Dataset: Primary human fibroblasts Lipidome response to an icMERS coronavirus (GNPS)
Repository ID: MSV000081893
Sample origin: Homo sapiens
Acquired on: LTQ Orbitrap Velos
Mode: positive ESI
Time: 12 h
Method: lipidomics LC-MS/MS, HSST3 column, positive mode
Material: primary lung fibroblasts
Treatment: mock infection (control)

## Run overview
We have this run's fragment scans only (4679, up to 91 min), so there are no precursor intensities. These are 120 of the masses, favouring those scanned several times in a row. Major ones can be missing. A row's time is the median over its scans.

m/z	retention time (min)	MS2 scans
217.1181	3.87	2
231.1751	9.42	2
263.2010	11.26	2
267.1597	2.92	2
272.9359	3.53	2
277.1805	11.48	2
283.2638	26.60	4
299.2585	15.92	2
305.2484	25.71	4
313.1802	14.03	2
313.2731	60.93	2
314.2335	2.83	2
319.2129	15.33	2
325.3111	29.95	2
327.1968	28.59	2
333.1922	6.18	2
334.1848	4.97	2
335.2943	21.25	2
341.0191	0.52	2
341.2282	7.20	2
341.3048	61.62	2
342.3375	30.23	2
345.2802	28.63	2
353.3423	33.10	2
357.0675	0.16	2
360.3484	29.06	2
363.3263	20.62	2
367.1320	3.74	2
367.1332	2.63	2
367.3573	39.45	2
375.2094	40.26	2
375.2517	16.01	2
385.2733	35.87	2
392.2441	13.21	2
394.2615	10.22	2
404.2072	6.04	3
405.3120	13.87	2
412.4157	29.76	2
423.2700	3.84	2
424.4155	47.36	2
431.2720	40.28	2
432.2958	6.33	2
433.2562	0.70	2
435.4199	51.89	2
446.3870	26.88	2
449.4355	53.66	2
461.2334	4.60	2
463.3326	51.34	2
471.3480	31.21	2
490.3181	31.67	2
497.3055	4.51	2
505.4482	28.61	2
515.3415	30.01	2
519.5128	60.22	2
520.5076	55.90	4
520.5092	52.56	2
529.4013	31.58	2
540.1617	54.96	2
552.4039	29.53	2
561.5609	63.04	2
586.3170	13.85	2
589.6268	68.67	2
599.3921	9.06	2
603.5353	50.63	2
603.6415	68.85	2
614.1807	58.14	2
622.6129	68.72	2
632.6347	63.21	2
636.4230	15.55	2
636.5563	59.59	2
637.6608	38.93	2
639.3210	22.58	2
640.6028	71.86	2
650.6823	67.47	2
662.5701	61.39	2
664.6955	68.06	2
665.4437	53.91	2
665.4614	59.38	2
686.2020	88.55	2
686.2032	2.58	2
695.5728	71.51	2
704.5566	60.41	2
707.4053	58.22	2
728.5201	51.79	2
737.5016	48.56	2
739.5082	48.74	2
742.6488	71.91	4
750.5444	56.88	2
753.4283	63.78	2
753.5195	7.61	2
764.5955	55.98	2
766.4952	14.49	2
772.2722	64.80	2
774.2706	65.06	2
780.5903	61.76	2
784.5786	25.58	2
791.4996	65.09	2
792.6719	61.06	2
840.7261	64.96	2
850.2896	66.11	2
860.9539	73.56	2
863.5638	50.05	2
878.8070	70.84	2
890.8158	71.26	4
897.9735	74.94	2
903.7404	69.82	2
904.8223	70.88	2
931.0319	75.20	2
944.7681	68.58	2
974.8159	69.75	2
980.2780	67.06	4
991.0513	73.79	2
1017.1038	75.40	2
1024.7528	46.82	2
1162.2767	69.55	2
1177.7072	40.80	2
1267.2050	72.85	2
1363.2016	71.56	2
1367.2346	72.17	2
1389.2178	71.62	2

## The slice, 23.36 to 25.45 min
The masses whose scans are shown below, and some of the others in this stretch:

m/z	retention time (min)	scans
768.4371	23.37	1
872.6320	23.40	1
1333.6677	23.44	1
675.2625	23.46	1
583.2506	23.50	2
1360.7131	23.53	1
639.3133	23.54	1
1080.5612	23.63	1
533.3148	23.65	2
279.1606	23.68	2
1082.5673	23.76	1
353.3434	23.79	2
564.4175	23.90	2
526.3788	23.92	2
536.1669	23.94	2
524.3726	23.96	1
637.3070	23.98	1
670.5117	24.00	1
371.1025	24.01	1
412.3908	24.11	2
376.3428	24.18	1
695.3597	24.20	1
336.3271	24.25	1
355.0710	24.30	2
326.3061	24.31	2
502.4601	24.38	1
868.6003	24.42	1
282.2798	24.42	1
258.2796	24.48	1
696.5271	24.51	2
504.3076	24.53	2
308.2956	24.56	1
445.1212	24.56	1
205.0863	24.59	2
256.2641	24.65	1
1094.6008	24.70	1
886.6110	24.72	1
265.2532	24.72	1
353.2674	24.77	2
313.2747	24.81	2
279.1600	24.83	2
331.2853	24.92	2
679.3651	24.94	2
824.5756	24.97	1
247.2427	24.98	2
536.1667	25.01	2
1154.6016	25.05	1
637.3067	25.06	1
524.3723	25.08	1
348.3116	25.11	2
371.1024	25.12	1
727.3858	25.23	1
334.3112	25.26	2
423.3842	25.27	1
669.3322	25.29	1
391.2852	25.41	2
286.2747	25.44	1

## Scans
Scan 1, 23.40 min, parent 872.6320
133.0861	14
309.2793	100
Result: Ion C44H90NO15+, likely [M+NH4]+ of C44H86O15; structure open. Confidence 0.91.
Ranked candidates for C44H86O15 [M+NH4]+: 20% CCCCCCCCC=CCCCCCCCC(=O)OCCOCCOCCOCCOCCOCCOCCOCCOCCOCCOCCOCCOCCO (in silico); 80% none of these
Fragment ions: 309.2793 C20H37O2+; 133.0861 C6H13O3+

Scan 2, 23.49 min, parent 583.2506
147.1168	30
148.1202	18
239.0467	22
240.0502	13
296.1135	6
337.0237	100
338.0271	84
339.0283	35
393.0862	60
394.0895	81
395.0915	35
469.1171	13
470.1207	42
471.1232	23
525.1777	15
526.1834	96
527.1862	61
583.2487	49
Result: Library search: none. Formula: undetermined. Losses from the precursor: C4H8 to 527.1862. By mass alone: 147.1168 C11H15+.

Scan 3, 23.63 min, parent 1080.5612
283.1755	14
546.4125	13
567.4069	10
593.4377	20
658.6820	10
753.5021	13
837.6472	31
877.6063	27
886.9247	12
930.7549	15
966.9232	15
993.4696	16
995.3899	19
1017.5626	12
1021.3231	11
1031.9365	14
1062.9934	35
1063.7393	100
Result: Tentative composition C51H86NO23+.

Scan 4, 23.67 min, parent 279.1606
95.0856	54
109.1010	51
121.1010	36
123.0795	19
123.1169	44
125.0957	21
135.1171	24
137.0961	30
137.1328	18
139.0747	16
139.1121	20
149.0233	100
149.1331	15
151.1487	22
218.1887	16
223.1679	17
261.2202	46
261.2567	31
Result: Ion C16H23O4+, likely [M+H]+ of C16H22O4; structure open. Confidence 0.93. Class: Benzene and substituted derivatives.
Ranked candidates for C16H22O4 [M+H]+: 20% Dibutyl phthalate, CCCCOC(=O)c1ccccc1C(=O)OCCCC; 11% Diisobutyl phthalate, CC(C)COC(=O)c1ccccc1C(=O)OCC(C)C; 6% MEHP, CCCCC(CC)COC(=O)c1ccccc1C(=O)O; 4% Octyl hydrogen phthalate, CCCCCCCCOC(=O)c1ccccc1C(=O)O; 59% none of these
Fragment ions: 223.1679 C14H23O2+; 151.1487 C11H19+; 149.1331 C11H17+; 149.0233 C8H5O3+; 139.1121 C9H15O+; 139.0747 C8H11O2+; 137.1328 C10H17+; 137.0961 C9H13O+; 135.1171 C10H15+; 125.0957 C8H13O+; 123.1169 C9H15+; 123.0795 C8H11O+; 121.1010 C9H13+; 109.1010 C8H13+; 95.0856 C7H11+

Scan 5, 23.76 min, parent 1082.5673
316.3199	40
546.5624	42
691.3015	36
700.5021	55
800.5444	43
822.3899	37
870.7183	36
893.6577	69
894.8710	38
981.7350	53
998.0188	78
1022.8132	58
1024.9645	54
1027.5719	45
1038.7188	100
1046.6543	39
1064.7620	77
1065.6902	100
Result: Tentative composition C51H86NO23+. What was isolated is the M+2 isotope of that ion.

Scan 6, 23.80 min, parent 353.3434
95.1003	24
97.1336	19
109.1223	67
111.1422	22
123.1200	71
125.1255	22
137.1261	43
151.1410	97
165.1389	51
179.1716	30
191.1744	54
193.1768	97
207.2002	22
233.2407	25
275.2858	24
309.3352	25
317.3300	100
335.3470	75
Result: The ion is C23H45O2+. This scan alone may not settle the call. Some main peaks are unassigned, so the spectrum may be mixed.

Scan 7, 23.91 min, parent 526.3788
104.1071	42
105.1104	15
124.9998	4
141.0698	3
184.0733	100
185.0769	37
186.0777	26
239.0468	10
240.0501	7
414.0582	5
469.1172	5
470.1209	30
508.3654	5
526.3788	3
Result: Tentative composition C26H55NO7P+. What was isolated is the M+2 isotope of that ion. Confidence 0.84.

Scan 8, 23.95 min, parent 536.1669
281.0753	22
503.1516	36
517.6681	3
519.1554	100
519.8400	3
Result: Likely siloxane background ion. This scan alone may not settle the call. Confidence 0.93.

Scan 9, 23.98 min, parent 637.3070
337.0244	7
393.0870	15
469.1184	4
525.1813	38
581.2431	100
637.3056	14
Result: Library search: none. Candidate ion formulas, none certain: C29H49O15+, score 0.57. If right, neutral C29H48O15, [M+H]+. Assuming C29H49O15+: peaks explained: 581.2431 C25H41O15+, 525.1813 C21H33O15+, 469.1184 C17H25O15+, 393.0870 C11H21O15+. Losses from the precursor: C4H8 to 581.2431.

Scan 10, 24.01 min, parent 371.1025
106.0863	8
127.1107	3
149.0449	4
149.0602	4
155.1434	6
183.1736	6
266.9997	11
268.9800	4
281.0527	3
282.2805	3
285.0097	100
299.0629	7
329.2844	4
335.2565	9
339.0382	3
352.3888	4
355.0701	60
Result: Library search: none. Formula: undetermined. By mass alone: 155.1434 C10H19O+, 106.0863 C4H12NO2+.

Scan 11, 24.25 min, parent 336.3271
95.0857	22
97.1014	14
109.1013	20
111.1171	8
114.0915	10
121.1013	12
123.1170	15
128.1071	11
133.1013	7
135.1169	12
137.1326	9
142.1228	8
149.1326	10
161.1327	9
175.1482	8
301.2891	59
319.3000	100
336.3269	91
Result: The ion is C22H42NO+. Confidence 0.99.
Fragment ions: 336.3269 precursor; 319.3000 C22H39O+; 301.2891 C22H37+; 175.1482 C13H19+; 161.1327 C12H17+; 149.1326 C11H17+; 142.1228 C8H16NO+; 137.1326 C10H17+; 135.1169 C10H15+; 133.1013 C10H13+; 128.1071 C7H14NO+; 123.1170 C9H15+; 121.1013 C9H13+; 114.0915 C6H12NO+; 111.1171 C8H15+; 109.1013 C8H13+; 97.1014 C7H13+; 95.0857 C7H11+

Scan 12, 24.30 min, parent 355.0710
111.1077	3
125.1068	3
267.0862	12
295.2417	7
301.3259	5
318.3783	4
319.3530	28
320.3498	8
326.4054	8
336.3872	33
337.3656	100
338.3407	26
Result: Likely siloxane background ion. This scan alone may not settle the call. Confidence 0.93.

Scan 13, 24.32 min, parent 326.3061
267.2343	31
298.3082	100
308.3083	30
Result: The ion is C20H40NO2+. This scan alone may not settle the call.

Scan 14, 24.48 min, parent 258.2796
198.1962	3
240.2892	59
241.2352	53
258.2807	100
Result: Tentative composition C16H36NO+. This scan alone may not settle the call.

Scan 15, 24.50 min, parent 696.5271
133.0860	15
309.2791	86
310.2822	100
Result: The ion is C36H74NO11+. Confidence 0.95. Class: Fatty Acyls.
Fragment ions: 309.2791 C20H37O2+; 133.0860 C6H13O3+

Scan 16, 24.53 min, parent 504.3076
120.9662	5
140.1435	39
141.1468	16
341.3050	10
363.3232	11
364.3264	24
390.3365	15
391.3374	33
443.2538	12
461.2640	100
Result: Probably LPE 18:0, C23H48NO7P, as [M+Na]+. Confidence 0.85.
Fragment ions: 461.2640 C21H43NaO7P+; 443.2538 C21H41NaO6P+; 363.3232 C22H44NaO2+; 341.3050 C21H41O3+; 140.1435 C9H18N+

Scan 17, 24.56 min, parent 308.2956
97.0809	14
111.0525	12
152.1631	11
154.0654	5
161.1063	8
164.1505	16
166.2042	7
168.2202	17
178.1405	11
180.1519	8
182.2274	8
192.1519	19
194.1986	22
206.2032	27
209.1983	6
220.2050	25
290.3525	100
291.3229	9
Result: Tentative composition C20H38NO+. This scan alone may not settle the call.

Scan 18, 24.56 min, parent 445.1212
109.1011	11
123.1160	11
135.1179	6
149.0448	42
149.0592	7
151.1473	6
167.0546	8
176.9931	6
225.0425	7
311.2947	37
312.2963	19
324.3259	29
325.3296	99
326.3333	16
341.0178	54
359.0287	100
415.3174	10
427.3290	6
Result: Likely siloxane background ion. This scan alone may not settle the call. Confidence 0.90.

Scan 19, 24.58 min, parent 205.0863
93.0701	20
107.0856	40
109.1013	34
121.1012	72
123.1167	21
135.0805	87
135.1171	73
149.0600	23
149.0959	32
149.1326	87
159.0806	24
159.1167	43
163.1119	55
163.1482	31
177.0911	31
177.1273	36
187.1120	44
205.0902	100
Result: The ion is C12H13O3+.

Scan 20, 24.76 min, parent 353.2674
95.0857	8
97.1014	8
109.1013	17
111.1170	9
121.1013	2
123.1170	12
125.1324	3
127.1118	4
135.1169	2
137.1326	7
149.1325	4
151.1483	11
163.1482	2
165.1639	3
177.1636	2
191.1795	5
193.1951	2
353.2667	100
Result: Tentative composition C19H38NaO4+. This ion alone may not settle the call. Confidence 0.81.
Fragment ions: 353.2667 precursor; 193.1951 C14H25+; 191.1795 C14H23+; 177.1636 C13H21+; 165.1639 C12H21+; 163.1482 C12H19+; 151.1483 C11H19+; 149.1325 C11H17+; 137.1326 C10H17+; 135.1169 C10H15+; 127.1118 C8H15O+; 125.1324 C9H17+; 123.1170 C9H15+; 121.1013 C9H13+; 111.1170 C8H15+; 109.1013 C8H13+; 97.1014 C7H13+; 95.0857 C7H11+

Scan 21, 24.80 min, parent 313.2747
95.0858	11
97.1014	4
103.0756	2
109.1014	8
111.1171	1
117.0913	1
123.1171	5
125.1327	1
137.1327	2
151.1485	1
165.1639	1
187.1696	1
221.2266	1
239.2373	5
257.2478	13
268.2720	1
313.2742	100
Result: Probably MG 16:0, C19H38O4, as [M+H-H2O]+. Confidence 0.74.
Fragment ions: 313.2742 precursor; 257.2478 C16H33O2+; 239.2373 C16H31O+; 221.2266 C16H29+; 187.1696 C11H23O2+; 165.1639 C12H21+; 151.1485 C11H19+; 137.1327 C10H17+; 125.1327 C9H17+; 123.1171 C9H15+; 117.0913 C6H13O2+; 111.1171 C8H15+; 109.1014 C8H13+; 103.0756 C5H11O2+; 97.1014 C7H13+; 95.0858 C7H11+

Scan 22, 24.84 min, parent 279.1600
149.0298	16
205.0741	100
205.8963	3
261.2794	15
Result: The ion is C16H23O4+. This scan alone may not settle the call. Some main peaks are unassigned, so the spectrum may be mixed.

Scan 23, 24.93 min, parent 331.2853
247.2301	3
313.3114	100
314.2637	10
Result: Tentative composition C19H39O4+. This scan alone may not settle the call. Some main peaks are unassigned, so the spectrum may be mixed.

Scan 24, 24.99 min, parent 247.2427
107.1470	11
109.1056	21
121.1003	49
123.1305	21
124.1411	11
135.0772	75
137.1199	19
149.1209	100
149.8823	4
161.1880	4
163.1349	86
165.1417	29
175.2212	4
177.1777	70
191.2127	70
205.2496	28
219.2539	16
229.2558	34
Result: The ion is C18H31+. This scan alone may not settle the call. Some main peaks are unassigned, so the spectrum may be mixed.

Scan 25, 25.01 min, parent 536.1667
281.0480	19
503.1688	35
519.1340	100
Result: Likely siloxane background ion. This scan alone may not settle the call. Confidence 0.93.

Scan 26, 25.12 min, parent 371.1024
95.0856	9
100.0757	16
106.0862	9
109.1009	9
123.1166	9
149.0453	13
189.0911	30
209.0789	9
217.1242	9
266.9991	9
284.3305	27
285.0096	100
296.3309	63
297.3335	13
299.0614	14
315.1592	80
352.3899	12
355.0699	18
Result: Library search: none. Formula: undetermined. By mass alone: 123.1166 C9H15+, 109.1009 C8H13+, 106.0862 C4H12NO2+, 95.0856 C7H11+.

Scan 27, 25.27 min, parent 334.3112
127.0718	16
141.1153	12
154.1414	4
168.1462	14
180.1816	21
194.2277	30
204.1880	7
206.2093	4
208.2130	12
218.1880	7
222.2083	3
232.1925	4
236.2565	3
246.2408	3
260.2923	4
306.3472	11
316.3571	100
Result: Tentative composition C22H40NO+. This scan alone may not settle the call. Some main peaks are unassigned, so the spectrum may be mixed.

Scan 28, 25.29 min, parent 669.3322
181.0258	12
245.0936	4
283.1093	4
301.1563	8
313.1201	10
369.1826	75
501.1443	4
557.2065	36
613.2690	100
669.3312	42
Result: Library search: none. Candidate ion formulas, none certain: C41H46N2NaO5+, score 0.18. Losses from the precursor: C4H8 to 613.2690.

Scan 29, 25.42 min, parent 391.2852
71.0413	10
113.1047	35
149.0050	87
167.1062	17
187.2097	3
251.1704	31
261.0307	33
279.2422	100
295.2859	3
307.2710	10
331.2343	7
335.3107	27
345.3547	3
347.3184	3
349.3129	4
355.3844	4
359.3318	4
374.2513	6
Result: Tentative composition C24H39O4+. This scan alone may not settle the call. Some main peaks are unassigned, so the spectrum may be mixed.

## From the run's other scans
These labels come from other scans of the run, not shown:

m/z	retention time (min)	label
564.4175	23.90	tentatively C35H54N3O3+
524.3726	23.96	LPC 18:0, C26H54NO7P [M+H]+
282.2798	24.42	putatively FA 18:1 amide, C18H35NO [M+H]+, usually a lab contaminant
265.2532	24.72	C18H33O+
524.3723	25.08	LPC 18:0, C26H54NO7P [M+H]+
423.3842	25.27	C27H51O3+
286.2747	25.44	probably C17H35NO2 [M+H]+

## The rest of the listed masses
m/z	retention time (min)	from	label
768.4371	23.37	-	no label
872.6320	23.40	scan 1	probably C44H86O15 [M+NH4]+
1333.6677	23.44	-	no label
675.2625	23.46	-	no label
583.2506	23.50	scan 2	no label
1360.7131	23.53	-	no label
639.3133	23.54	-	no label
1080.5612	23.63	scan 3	tentatively C51H86NO23+
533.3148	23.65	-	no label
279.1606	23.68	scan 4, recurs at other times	probably C16H22O4 [M+H]+ (perhaps background, or a peak's tail)
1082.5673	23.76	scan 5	perhaps an isotope peak of C51H86NO23+
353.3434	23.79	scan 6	probably C23H45O2+ (the spectrum may be mixed)
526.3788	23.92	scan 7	perhaps an isotope peak of C26H55NO7P+
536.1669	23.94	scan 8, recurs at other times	probably a siloxane background ion (perhaps background, or a peak's tail)
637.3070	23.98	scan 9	no label
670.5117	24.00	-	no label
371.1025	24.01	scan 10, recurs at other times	no label (perhaps background, or a peak's tail)
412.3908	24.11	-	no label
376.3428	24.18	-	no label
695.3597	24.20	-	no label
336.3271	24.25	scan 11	C22H42NO+
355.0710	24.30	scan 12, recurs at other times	probably a siloxane background ion (perhaps background, or a peak's tail)
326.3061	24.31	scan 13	probably C20H40NO2+
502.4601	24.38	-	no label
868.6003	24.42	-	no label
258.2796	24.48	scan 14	tentatively C16H36NO+
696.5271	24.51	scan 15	C36H74NO11+
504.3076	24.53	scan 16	likely LPE 18:0, C23H48NO7P [M+Na]+
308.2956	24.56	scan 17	tentatively C20H38NO+
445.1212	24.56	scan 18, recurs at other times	probably a siloxane background ion (perhaps background, or a peak's tail)
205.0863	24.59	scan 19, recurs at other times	probably C12H13O3+ (perhaps background, or a peak's tail)
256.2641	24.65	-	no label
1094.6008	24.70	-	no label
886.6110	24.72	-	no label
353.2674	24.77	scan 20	tentatively C19H38NaO4+
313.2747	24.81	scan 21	likely MG 16:0, C19H38O4 [M+H-H2O]+
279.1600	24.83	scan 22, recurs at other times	probably C16H23O4+ (the spectrum may be mixed) (perhaps background, or a peak's tail)
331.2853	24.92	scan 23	tentatively C19H39O4+ (the spectrum may be mixed)
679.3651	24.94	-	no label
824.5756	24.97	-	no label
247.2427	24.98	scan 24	probably C18H31+ (the spectrum may be mixed)
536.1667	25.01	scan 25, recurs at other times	probably a siloxane background ion (perhaps background, or a peak's tail)
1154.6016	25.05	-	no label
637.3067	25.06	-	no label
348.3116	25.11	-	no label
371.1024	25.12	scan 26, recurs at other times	no label (perhaps background, or a peak's tail)
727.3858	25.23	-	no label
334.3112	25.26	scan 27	tentatively C22H40NO+ (the spectrum may be mixed)
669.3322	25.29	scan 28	no label
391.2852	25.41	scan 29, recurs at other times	tentatively C24H39O4+ (the spectrum may be mixed) (perhaps background, or a peak's tail)